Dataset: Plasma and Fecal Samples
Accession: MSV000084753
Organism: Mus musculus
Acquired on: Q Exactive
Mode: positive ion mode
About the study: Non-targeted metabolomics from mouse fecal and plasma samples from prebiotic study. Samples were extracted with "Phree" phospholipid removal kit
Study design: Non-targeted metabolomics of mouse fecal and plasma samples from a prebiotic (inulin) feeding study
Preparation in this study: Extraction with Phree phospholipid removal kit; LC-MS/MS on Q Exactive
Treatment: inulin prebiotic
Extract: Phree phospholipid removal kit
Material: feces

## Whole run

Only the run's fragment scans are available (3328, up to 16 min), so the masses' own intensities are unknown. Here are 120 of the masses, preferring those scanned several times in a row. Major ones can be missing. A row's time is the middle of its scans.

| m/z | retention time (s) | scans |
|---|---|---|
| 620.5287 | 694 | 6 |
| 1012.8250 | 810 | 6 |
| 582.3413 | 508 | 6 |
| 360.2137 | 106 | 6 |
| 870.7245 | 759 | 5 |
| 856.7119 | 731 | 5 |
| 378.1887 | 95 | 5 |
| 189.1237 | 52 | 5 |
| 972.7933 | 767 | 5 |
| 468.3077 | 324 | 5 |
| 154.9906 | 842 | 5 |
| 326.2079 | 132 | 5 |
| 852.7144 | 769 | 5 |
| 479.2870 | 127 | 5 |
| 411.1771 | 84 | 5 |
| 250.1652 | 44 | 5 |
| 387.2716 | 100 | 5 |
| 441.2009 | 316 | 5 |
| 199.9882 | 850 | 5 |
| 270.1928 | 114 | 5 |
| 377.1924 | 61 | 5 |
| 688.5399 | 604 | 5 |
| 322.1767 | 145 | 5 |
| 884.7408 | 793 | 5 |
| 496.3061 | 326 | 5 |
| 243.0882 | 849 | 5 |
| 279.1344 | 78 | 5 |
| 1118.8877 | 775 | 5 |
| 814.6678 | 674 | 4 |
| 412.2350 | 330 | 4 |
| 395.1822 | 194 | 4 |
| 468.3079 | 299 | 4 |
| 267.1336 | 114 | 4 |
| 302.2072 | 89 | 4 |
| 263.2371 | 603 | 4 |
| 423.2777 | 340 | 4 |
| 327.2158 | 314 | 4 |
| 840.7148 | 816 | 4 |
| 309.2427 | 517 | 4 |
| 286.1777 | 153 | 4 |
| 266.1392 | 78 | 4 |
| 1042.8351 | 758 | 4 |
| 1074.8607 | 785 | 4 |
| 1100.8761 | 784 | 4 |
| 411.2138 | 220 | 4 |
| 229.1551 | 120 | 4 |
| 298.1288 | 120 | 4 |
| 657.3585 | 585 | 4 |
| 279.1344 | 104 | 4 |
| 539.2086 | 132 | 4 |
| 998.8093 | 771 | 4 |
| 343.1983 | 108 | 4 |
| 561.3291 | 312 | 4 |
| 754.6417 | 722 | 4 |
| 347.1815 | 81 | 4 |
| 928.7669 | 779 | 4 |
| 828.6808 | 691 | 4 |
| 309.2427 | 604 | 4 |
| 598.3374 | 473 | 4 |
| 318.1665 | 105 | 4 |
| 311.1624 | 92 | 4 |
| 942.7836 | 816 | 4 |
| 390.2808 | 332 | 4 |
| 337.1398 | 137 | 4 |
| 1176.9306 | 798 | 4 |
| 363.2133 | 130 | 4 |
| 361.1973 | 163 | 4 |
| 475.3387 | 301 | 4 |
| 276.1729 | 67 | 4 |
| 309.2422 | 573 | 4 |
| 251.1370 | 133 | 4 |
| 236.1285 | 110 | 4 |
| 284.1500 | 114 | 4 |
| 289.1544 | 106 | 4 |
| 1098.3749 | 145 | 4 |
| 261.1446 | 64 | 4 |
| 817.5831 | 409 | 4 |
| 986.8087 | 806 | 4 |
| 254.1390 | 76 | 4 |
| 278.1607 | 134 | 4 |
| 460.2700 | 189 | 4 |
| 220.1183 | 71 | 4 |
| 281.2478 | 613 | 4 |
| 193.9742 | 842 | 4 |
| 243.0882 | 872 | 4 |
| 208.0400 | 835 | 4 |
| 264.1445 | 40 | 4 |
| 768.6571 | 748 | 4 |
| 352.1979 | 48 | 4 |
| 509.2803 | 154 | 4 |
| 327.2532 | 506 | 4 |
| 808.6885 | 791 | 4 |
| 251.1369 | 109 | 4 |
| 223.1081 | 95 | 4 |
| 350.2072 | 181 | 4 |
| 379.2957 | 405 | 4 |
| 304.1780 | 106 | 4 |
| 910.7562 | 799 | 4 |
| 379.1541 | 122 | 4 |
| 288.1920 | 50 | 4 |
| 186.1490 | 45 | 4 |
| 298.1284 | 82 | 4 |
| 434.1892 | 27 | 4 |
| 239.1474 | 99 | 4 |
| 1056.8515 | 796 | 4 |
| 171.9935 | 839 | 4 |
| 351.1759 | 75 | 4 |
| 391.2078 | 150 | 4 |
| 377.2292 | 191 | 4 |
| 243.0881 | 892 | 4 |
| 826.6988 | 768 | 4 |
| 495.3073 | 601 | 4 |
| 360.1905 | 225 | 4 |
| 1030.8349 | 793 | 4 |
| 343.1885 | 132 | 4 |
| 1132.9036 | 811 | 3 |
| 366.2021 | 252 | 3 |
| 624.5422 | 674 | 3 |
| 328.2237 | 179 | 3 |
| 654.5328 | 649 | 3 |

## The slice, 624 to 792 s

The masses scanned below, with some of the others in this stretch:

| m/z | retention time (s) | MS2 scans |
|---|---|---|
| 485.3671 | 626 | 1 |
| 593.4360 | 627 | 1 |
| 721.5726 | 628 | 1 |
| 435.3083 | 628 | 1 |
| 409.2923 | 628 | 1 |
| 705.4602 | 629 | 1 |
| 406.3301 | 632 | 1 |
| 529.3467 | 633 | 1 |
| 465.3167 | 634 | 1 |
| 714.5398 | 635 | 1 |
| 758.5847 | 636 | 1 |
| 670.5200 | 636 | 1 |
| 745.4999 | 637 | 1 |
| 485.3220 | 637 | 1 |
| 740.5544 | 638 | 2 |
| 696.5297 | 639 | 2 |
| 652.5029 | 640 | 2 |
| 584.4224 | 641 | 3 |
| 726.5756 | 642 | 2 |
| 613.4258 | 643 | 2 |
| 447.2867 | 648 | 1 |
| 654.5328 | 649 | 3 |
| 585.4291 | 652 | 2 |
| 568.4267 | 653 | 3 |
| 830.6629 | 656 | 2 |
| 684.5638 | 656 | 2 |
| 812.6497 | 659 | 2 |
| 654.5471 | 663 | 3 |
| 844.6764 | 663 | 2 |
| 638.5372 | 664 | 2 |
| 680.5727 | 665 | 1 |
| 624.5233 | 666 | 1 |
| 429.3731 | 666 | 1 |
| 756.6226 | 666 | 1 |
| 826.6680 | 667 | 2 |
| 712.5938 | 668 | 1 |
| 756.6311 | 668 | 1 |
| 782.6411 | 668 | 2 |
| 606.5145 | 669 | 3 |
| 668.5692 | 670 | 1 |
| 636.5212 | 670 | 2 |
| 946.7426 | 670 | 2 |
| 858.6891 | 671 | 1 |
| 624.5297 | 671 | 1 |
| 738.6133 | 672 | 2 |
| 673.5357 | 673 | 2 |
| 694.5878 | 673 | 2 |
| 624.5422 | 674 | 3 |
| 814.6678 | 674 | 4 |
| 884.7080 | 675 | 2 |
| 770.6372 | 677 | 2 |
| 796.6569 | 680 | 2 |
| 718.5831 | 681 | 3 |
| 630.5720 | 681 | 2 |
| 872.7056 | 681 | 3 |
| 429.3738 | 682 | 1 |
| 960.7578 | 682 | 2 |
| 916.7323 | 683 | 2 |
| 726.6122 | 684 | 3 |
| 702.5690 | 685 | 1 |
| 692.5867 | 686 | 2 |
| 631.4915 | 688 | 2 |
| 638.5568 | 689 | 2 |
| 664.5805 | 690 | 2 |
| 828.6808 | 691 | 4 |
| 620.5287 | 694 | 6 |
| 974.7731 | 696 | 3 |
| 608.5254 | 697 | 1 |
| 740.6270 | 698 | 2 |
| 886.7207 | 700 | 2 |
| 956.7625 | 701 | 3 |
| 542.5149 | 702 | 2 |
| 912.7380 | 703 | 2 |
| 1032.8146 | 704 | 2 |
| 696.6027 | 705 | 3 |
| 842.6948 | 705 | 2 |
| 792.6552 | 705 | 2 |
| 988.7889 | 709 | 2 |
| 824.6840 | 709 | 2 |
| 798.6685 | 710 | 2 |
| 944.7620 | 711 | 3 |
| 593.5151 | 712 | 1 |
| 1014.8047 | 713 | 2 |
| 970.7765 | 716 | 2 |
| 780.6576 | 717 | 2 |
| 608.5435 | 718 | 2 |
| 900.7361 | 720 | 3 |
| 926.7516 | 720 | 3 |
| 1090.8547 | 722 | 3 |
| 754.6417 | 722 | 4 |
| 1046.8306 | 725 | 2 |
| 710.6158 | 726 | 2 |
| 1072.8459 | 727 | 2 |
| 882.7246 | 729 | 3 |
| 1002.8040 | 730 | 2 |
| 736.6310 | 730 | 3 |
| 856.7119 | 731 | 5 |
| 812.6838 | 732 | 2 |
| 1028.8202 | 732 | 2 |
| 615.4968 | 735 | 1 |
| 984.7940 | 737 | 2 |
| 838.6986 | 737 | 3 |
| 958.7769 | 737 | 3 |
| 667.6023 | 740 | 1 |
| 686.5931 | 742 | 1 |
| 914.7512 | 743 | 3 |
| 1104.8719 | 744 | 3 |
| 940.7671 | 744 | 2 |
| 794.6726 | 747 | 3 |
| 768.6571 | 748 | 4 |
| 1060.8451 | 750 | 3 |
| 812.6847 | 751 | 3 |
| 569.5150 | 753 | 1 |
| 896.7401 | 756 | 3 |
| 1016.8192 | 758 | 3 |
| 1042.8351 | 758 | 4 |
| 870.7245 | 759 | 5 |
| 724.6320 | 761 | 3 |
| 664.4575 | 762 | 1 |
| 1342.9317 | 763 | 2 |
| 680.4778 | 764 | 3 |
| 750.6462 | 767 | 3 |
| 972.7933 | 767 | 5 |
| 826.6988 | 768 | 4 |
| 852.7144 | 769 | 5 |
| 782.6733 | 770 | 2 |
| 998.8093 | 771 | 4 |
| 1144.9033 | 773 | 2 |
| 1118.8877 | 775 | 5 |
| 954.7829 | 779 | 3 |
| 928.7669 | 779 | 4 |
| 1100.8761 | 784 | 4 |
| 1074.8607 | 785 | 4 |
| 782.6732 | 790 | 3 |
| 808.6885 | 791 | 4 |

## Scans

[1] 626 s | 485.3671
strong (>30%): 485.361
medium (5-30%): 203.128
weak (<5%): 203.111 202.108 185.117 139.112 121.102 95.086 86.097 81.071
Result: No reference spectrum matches. Formula: undetermined. By mass alone: 139.112 C9H15O+, 121.102 C9H13+, 95.086 C7H11+, 86.097 C5H12N+, 81.071 C6H9+.

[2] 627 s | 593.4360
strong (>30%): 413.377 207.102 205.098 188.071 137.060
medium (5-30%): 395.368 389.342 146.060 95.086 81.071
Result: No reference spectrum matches. Formula: undetermined. By mass alone: 95.086 C7H11+, 81.071 C6H9+.

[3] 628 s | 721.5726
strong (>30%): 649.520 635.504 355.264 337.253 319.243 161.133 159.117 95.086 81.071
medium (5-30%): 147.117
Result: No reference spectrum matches. Formula candidates: C40H82O8P+ 0.22. By mass alone: 161.133 C12H17+, 159.117 C12H15+, 147.117 C11H15+, 95.086 C7H11+, 81.071 C6H9+.

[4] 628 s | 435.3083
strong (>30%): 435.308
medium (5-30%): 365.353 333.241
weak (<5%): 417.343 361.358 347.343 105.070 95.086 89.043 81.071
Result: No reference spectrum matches. Formula: undetermined. By mass alone: 105.070 C8H9+, 95.086 C7H11+, 81.071 C6H9+.

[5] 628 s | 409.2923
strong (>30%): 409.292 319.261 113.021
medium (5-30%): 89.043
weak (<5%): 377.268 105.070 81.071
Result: Peaks explained: 319.261 C19H36NaO2+, 113.021 C3H6NaO3+. C22H42NaO5+; most likely C22H42O5 as [M+Na]+. No structure assigned.

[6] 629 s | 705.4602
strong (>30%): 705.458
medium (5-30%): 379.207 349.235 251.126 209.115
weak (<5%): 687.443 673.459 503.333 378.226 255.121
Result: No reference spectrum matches. Formula: undetermined.

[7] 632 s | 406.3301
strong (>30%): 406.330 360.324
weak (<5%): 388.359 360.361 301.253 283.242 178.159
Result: Tentative composition C23H45NNaO3+. Another ion of the same compound would help confirm this.

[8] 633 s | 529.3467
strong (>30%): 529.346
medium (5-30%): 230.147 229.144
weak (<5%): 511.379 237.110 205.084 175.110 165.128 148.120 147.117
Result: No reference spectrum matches. Formula: undetermined. By mass alone: 147.117 C11H15+.

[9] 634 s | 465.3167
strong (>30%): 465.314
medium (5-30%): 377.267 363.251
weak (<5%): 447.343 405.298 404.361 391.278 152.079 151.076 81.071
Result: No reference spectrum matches. Formula candidates: C22H45N2O8+ 0.27. Mass differences fit C2H4O2 to 405.298. By mass alone: 81.071 C6H9+.

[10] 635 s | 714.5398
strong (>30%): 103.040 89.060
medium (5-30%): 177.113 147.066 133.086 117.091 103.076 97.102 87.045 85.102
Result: [M+NH4]+ of C36H72O12; a weak lead is CCCCCCCCCCCCCCCCOCCOCCOCCOCCOCCOCCOCCOCCOCCOCC(=O)O or something close to it.

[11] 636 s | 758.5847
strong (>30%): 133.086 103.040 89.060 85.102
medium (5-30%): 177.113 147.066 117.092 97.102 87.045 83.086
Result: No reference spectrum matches. Formula: undetermined. By mass alone: 133.086 C6H13O3+, 117.092 C6H13O2+, 103.040 C4H7O3+, 89.060 C4H9O2+, 85.102 C6H13+. Possible markers: 133.086 (polyethylene glycol unit), 89.060 (polyethylene glycol unit).

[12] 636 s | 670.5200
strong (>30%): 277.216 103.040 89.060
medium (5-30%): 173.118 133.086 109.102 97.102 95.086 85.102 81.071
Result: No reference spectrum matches. Formula: undetermined. By mass alone: 133.086 C6H13O3+, 103.040 C4H7O3+, 95.086 C7H11+, 89.060 C4H9O2+, 81.071 C6H9+. Possible markers: 133.086 (polyethylene glycol unit), 89.060 (polyethylene glycol unit).

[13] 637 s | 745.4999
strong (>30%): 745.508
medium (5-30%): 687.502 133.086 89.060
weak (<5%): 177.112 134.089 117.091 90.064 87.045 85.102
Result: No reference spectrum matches. Formula candidates: C38H75NaO10P+ 0.48; C40H74O10P+ 0.20. By mass alone: 133.086 C6H13O3+, 117.091 C6H13O2+, 89.060 C4H9O2+, 87.045 C4H7O2+, 85.102 C6H13+. Possible markers: 133.086 (polyethylene glycol unit), 89.060 (polyethylene glycol unit).

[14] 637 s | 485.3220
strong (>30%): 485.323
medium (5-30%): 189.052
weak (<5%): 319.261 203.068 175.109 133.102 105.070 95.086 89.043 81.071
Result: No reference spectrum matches. Formula: undetermined. By mass alone: 133.102 C10H13+, 105.070 C8H9+.

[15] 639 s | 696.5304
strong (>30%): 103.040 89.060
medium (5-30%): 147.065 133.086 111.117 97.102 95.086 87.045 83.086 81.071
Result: C36H74NO11+; most likely C36H70O11 as [M+NH4]+. No structure assigned.
Ranked candidates for C36H70O11 [M+NH4]+:
CCCCCCCCC=CCCCCCCCCOCCOCCOCCOCCOCCOCCOCCOCCOCC(=O)O (in silico) (0.17)
something else (0.83)

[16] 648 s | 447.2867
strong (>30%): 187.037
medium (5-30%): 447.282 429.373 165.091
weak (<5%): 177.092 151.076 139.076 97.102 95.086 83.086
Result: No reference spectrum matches. Formula candidates: C23H44O6P+ 0.27.

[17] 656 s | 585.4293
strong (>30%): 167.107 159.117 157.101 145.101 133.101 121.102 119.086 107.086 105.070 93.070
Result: Fragment formulas: 145.101 C11H13+, 121.102 C9H13+, 119.086 C9H11+. Level 3: C40H56O3 | [M+H]+ | Antheraxanthin or isomer | CC1(C)CC(O)CC(C)=C1C=CC(C)=CC=CC(C)=CC=CC=C(C)C=CC=C(C)C=CC12OC1(C)CC(O)CC2(C)C. Compound class: Lipids and lipid-like molecules > Prenol lipids.

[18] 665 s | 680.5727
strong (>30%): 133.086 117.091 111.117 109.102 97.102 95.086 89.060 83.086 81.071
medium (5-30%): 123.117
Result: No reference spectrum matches. Formula: undetermined. By mass alone: 111.117 C8H15+, 97.102 C7H13+, 95.086 C7H11+, 89.060 C4H9O2+, 83.086 C6H11+. Possible markers: 89.060 (polyethylene glycol unit).

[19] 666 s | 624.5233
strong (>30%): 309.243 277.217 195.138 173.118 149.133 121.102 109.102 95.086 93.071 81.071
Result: C37H70NO6+; most likely C37H66O6 as [M+NH4]+. No structure assigned.

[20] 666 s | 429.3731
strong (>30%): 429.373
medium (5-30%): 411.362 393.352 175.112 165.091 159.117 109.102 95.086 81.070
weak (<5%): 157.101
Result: [M+H]+ of C29H48O2; a weak lead is CCC(CCC(C)C1CCC2C3C(=O)C=C4CC(O)CCC4(C)C3CCC12C)C(C)C or something close to it. Likely class: Steroids and steroid derivatives.
Ranked candidates for C29H48O2 [M+H]+:
CCC(CCC(C)C1CCC2C3C(=O)C=C4CC(O)CCC4(C)C3CCC12C)C(C)C (0.36)
Stigmastane-3,6-dione, CCC(CCC(C)C1CCC2C3CC(=O)C4CC(=O)CCC4(C)C3CCC12C)C(C)C (0.05)
CCC(CCC(C)C1CCC2C3C(C=O)=C4CC(O)CCC4(C)C3CCC12C)C(C)C (0.05)
CCC(CCC(C)C1CCC2C3C(=O)C(=O)C4CCCCC4(C)C3CCC12C)C(C)C (0.04)
CC(C)C(CCO)CCC(C)C1CCC2C3C(=O)C=C4CCCCC4(C)C3CCC12C (0.03)
something else (0.47)

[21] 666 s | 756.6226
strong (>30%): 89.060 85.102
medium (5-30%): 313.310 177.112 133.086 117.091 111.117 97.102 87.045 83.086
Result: C40H86NO11+; most likely C40H82O11 as [M+NH4]+. No structure assigned.
Ranked candidates for C40H82O11 [M+NH4]+:
CCCCCCCCCCCCCCOCCOCCOCCOCCOCCOCCOCCOCCOCCOCCOCCCCCC (in silico) (0.05)
CCCCCCCCCCCCCCOCC(C)OCC(C)OCC(C)OCC(C)OCC(C)OCC(C)OCCOCCOCCOCCO (0.05)
something else (0.90)

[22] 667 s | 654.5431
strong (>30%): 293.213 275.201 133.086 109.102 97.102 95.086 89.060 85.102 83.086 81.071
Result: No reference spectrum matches. Formula: undetermined. By mass alone: 97.102 C7H13+, 95.086 C7H11+, 89.060 C4H9O2+, 85.102 C6H13+, 81.071 C6H9+. Possible markers: 89.060 (polyethylene glycol unit).

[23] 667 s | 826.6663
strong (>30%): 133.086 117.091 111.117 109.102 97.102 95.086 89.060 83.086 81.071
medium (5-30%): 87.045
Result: Tentative composition C44H92NO12+. Another ion of the same compound would help confirm this.

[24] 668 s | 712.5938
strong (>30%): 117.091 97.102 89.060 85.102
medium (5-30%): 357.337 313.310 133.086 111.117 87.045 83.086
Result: Fragment formulas: 117.091 C6H13O2+, 85.102 C6H13+. Tentative composition C38H82NO10+.

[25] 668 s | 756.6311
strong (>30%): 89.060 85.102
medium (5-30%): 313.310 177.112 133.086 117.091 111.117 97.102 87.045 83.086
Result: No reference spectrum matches. Formula: undetermined. By mass alone: 133.086 C6H13O3+, 117.091 C6H13O2+, 97.102 C7H13+, 89.060 C4H9O2+, 85.102 C6H13+. Possible markers: 133.086 (polyethylene glycol unit), 89.060 (polyethylene glycol unit).

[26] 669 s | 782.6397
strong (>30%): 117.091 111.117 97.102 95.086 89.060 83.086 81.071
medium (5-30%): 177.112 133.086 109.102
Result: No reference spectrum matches. Formula: undetermined. By mass alone: 111.117 C8H15+, 97.102 C7H13+, 95.086 C7H11+, 89.060 C4H9O2+, 83.086 C6H11+. Possible markers: 89.060 (polyethylene glycol unit).

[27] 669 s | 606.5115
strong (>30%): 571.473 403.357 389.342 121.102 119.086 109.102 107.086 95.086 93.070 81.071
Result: C37H68NO5+; most likely C37H64O5 as [M+NH4]+. No structure assigned.

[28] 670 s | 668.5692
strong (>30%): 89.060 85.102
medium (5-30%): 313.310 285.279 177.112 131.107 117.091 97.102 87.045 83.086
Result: Tentative composition C36H78NO9+.
Ranked candidates for C36H74O9 [M+NH4]+:
CCCCCCCCCCCCCCCCOCCOCCOCCOCCOCCOCCOCCOCCOCCCC (0.11)
something else (0.89)

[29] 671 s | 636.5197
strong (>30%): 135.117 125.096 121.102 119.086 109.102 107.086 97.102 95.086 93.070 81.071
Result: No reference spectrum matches. Formula candidates: C38H70NO6+ 0.87. Top candidate: [M+NH4]+ of C38H66O6. By mass alone: 121.102 C9H13+, 109.102 C8H13+, 95.086 C7H11+, 93.070 C7H9+, 81.071 C6H9+.

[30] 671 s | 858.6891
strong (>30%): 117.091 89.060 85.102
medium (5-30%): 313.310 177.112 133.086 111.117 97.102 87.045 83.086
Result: Fragments: 117.091 C6H13O2+, 97.102 C7H13+, 85.102 C6H13+, 83.086 C6H11+. C45H96NO13+; most likely C45H92O13 as [M+NH4]+. No structure assigned.

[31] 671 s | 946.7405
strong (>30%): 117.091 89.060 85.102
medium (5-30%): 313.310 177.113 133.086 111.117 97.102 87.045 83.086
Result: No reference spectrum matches. Formula: undetermined. By mass alone: 133.086 C6H13O3+, 117.091 C6H13O2+, 97.102 C7H13+, 89.060 C4H9O2+, 85.102 C6H13+. Possible markers: 133.086 (polyethylene glycol unit), 89.060 (polyethylene glycol unit).

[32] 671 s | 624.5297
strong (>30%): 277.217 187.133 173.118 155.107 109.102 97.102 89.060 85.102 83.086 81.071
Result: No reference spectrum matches. Formula: undetermined. By mass alone: 173.118 C9H17O3+, 109.102 C8H13+, 97.102 C7H13+, 89.060 C4H9O2+, 85.102 C6H13+. Possible markers: 89.060 (polyethylene glycol unit).

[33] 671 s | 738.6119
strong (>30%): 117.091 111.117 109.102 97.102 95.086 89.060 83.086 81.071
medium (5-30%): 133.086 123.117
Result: Tentative composition C40H84NO10+. Another ion of the same compound would help confirm this.

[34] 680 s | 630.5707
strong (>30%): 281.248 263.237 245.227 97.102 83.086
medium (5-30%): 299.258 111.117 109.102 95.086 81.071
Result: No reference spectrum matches. Formula: undetermined. By mass alone: 111.117 C8H15+, 97.102 C7H13+, 95.086 C7H11+, 83.086 C6H11+, 81.071 C6H9+.

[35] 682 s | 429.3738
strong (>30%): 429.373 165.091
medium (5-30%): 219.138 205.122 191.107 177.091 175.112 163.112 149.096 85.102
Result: The ion is C29H49O2+.

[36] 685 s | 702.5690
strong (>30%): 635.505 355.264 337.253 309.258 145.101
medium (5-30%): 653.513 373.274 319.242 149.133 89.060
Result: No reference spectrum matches. Formula candidates: C43H76NO6+ 0.65. Top candidate: [M+NH4]+ of C43H72O6. By mass alone: 149.133 C11H17+, 145.101 C11H13+, 89.060 C4H9O2+.

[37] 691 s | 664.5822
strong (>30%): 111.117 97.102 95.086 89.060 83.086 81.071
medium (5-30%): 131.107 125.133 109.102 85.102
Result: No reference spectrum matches. Formula: undetermined. By mass alone: 111.117 C8H15+, 97.102 C7H13+, 95.086 C7H11+, 89.060 C4H9O2+, 83.086 C6H11+. Possible markers: 89.060 (polyethylene glycol unit).

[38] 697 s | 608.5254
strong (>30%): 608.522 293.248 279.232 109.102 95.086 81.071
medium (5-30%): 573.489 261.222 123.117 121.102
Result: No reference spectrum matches. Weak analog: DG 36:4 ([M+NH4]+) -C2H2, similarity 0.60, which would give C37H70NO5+. Formula candidates: C37H70NO5+ 0.89. Mass differences fit H2O + NH3 to 573.489. By mass alone: 123.117 C9H15+, 121.102 C9H13+, 109.102 C8H13+, 95.086 C7H11+, 81.071 C6H9+.

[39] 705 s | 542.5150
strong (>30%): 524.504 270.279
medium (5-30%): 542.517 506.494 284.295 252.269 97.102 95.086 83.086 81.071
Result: C33H68NO4+; most likely C33H67NO4 as [M+H]+. No structure assigned.

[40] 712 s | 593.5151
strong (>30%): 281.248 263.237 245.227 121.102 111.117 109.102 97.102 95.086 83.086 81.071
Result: The ion is C37H69O5+. Likely class: Glycerolipids.

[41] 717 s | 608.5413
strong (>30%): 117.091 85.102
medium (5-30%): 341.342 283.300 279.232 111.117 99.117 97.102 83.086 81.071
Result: The ion is best explained as C41H70NO2+.

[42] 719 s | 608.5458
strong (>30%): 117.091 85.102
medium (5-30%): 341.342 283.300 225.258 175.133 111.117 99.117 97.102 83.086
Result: Assigned ions: 117.091 C6H13O2+, 97.102 C7H13+, 85.102 C6H13+. C34H74NO7+; most likely C34H70O7 as [M+NH4]+. No structure assigned. Likely class: Organooxygen compounds.
Ranked candidates for C34H70O7 [M+NH4]+:
CCCCCCCCCCCCCCCCOCC(C)OCC(C)OCC(C)OCC(C)OCC(C)OCC(C)O (in silico) (0.21)
something else (0.79)

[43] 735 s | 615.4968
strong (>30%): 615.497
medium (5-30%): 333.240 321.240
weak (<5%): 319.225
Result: C37H68NaO5+; most likely C37H68O5 as [M+Na]+. No structure assigned. Likely class: Fatty Acyls.
Ranked candidates for C37H68O5 [M+Na]+:
CCCCCCC(O)CC=CCCCCCCCC(=O)OC(CC=CCCCCCCCC(=O)OC)CCCCCC (0.11)
something else (0.89)

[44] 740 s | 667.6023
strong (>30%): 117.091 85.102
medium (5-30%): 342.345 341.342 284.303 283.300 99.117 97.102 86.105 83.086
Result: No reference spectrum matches. Formula candidates: C45H79O3+ 0.64. Top candidate: [M+H]+ of C45H78O3. Assuming C45H79O3+: fragment formulas: 117.091 C6H13O2+, 99.117 C7H15+, 97.102 C7H13+, 85.102 C6H13+.

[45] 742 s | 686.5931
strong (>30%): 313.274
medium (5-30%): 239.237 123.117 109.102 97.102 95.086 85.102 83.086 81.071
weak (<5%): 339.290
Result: Tentative composition C40H80NO7+.

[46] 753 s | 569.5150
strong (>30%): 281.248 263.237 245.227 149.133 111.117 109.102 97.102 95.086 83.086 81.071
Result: C35H69O5+; most likely C35H68O5 as [M+H]+. No structure assigned.

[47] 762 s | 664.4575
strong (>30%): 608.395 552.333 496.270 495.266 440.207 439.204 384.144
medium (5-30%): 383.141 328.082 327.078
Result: Tentative composition C42H64O4P+. What was isolated is the M+1 isotope of that ion.

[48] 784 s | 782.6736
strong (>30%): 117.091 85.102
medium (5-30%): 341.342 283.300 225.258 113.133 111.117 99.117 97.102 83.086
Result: C43H92NO10+; most likely C43H88O10 as [M+NH4]+. No structure assigned.
Ranked candidates for C43H88O10 [M+NH4]+:
CCCCCCCCCCCCCCCCOCC(C)OCC(C)OCC(C)OCC(C)OCC(C)OCC(C)OCC(C)OCC(C)OCC(C)O (in silico) (0.19)
something else (0.81)

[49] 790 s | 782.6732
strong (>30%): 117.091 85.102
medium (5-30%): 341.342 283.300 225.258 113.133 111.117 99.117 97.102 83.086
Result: C43H92NO10+; most likely C43H88O10 as [M+NH4]+. No structure assigned. Likely class: Organooxygen compounds.
Ranked candidates for C43H88O10 [M+NH4]+:
CCCCCCCCCCCCCCCCOCC(C)OCC(C)OCC(C)OCC(C)OCC(C)OCC(C)OCC(C)OCC(C)OCC(C)O (in silico) (0.19)
something else (0.81)

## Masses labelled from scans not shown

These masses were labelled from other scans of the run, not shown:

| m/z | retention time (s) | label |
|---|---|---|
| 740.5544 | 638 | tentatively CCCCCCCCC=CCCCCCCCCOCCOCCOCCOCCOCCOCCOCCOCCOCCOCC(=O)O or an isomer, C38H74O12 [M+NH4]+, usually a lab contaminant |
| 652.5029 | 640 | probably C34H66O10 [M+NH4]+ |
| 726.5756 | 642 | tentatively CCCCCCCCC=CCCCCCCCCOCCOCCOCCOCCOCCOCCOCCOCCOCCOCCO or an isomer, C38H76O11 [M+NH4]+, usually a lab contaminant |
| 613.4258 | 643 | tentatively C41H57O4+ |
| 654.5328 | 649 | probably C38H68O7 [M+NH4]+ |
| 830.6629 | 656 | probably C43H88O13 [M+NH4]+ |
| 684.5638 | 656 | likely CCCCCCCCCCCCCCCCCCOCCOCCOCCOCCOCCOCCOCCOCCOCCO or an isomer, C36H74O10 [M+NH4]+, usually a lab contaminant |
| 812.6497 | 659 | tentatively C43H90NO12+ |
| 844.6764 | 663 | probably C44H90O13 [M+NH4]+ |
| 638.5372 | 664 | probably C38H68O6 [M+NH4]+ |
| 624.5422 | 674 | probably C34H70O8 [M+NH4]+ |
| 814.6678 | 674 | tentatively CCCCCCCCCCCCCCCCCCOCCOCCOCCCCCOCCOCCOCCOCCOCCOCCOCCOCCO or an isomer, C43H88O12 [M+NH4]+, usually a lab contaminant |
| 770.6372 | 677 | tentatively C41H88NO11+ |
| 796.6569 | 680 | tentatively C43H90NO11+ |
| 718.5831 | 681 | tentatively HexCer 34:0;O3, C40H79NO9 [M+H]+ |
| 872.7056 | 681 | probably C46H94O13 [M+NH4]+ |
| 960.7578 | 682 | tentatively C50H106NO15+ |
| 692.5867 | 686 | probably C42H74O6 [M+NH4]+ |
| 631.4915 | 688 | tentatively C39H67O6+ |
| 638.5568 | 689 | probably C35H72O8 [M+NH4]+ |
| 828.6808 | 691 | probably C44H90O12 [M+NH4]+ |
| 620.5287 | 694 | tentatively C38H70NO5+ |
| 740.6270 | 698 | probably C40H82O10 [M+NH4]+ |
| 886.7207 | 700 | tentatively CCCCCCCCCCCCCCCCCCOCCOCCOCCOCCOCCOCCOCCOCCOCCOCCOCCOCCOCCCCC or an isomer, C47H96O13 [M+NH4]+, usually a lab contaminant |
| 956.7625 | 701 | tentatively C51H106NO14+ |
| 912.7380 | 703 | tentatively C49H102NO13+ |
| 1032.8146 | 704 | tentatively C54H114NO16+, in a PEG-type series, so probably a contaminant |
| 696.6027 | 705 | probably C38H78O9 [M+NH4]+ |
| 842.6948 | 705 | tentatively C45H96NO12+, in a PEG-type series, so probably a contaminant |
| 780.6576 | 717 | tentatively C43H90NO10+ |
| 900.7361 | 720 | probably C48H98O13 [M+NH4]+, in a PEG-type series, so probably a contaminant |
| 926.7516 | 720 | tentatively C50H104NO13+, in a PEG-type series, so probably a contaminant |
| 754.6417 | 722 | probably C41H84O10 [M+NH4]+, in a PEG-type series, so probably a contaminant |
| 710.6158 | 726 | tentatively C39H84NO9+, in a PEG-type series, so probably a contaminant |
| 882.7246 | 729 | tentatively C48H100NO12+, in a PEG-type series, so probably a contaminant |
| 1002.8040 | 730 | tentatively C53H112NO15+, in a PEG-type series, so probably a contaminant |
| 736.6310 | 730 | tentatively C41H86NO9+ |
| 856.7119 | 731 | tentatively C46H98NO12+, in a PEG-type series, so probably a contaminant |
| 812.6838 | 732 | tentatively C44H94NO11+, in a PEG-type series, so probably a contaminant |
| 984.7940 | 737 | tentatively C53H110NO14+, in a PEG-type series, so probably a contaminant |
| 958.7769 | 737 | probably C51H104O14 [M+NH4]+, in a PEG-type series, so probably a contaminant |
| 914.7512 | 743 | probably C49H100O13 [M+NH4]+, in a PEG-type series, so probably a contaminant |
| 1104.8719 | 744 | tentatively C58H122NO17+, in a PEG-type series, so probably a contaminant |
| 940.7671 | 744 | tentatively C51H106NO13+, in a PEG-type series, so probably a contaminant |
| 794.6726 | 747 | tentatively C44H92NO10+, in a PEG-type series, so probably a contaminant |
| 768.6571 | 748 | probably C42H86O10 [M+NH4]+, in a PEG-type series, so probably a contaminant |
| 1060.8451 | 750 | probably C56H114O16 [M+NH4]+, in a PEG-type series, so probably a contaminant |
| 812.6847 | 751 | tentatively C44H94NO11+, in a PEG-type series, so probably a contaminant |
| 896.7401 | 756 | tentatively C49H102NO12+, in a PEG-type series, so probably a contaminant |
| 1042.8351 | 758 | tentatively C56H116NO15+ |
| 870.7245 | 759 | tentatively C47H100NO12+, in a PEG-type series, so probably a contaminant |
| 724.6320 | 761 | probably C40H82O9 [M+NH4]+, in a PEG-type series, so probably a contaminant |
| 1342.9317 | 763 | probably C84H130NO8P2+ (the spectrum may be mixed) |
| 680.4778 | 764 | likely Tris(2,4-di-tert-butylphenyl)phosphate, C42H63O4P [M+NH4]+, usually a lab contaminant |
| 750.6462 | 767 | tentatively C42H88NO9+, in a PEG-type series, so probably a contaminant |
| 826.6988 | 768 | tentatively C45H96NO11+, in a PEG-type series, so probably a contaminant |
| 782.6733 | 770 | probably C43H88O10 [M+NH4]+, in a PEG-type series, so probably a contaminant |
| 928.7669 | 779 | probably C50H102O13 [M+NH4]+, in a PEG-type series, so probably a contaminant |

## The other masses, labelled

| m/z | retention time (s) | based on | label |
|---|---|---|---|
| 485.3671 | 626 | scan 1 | unlabelled |
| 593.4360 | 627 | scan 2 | unlabelled |
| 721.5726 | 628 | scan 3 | unlabelled |
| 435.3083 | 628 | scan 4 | unlabelled |
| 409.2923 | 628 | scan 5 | probably C22H42O5 [M+Na]+ |
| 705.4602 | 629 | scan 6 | unlabelled |
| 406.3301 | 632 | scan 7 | tentatively C23H45NNaO3+ |
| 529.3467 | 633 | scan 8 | unlabelled |
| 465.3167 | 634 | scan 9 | unlabelled |
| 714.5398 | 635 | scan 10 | tentatively CCCCCCCCCCCCCCCCOCCOCCOCCOCCOCCOCCOCCOCCOCCOCC(=O)O or an isomer, C36H72O12 [M+NH4]+, usually a lab contaminant |
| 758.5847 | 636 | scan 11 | unlabelled |
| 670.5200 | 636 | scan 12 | unlabelled |
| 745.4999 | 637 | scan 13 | unlabelled |
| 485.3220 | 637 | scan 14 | unlabelled |
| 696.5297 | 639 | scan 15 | probably C36H70O11 [M+NH4]+ |
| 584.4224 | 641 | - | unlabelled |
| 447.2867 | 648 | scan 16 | unlabelled |
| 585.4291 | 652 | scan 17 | tentatively Antheraxanthin or an isomer, C40H56O3 [M+H]+ |
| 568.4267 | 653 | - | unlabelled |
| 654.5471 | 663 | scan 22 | unlabelled |
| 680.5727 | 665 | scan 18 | unlabelled |
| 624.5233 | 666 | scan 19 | probably C37H66O6 [M+NH4]+ |
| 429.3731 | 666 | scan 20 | tentatively CCC(CCC(C)C1CCC2C3C(=O)C=C4CC(O)CCC4(C)C3CCC12C)C(C)C or an isomer, C29H48O2 [M+H]+ |
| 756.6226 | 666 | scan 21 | probably C40H82O11 [M+NH4]+ |
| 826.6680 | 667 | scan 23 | tentatively C44H92NO12+ |
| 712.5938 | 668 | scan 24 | tentatively C38H82NO10+ |
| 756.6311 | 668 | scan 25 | unlabelled |
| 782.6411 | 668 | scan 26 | unlabelled |
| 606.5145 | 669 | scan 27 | probably C37H64O5 [M+NH4]+ |
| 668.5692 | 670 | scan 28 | tentatively C36H78NO9+ |
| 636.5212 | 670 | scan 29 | unlabelled |
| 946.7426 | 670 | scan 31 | unlabelled |
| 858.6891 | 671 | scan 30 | probably C45H92O13 [M+NH4]+ |
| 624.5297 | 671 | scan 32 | unlabelled |
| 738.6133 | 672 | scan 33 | tentatively C40H84NO10+ |
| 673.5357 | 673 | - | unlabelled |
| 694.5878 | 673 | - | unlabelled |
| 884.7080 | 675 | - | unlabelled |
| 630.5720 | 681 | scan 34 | unlabelled |
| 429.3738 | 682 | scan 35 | C29H49O2+ |
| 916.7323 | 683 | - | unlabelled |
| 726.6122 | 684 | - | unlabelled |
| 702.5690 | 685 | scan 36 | unlabelled |
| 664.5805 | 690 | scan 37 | unlabelled |
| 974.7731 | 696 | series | likely an ethoxylated polymer, in a series 44.026 Da apart in neutral mass |
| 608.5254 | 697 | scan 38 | unlabelled |
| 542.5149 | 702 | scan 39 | probably C33H67NO4 [M+H]+ |
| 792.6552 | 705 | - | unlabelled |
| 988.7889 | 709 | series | likely an ethoxylated polymer, in a series 44.026 Da apart in neutral mass |
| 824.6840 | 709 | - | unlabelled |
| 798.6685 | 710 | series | likely an ethoxylated polymer, in a series 44.026 Da apart in neutral mass |
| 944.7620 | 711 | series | likely an ethoxylated polymer, in a series 44.026 Da apart in neutral mass |
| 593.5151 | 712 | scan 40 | C37H69O5+ |
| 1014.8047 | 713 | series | likely an ethoxylated polymer, in a series 44.026 Da apart in neutral mass |
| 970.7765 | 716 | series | likely an ethoxylated polymer, in a series 44.026 Da apart in neutral mass |
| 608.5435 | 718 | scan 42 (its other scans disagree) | probably C34H70O7 [M+NH4]+ |
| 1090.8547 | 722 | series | likely an ethoxylated polymer, in a series 44.026 Da apart in neutral mass |
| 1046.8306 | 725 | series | likely an ethoxylated polymer, in a series 44.026 Da apart in neutral mass |
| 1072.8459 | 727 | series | likely an ethoxylated polymer, in a series 44.026 Da apart in neutral mass |
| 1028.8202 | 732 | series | likely an ethoxylated polymer, in a series 44.026 Da apart in neutral mass |
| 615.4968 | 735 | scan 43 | probably C37H68O5 [M+Na]+ |
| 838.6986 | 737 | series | likely an ethoxylated polymer, in a series 44.026 Da apart in neutral mass |
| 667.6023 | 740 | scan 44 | unlabelled |
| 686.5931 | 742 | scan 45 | tentatively C40H80NO7+ |
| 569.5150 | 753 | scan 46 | probably C35H68O5 [M+H]+ |
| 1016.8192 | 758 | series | likely an ethoxylated polymer, in a series 44.026 Da apart in neutral mass |
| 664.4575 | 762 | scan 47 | perhaps an isotope peak of C42H64O4P+ |
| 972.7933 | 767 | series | likely an ethoxylated polymer, in a series 44.026 Da apart in neutral mass |
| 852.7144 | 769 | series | likely an ethoxylated polymer, in a series 44.026 Da apart in neutral mass |
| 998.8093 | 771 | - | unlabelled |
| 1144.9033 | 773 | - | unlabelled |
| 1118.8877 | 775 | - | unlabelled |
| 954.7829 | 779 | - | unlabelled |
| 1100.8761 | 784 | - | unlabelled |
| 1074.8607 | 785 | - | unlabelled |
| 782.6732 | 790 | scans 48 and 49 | probably C43H88O10 [M+NH4]+, in a PEG-type series, so probably a contaminant |
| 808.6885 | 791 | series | likely an ethoxylated polymer, in a series 44.026 Da apart in neutral mass |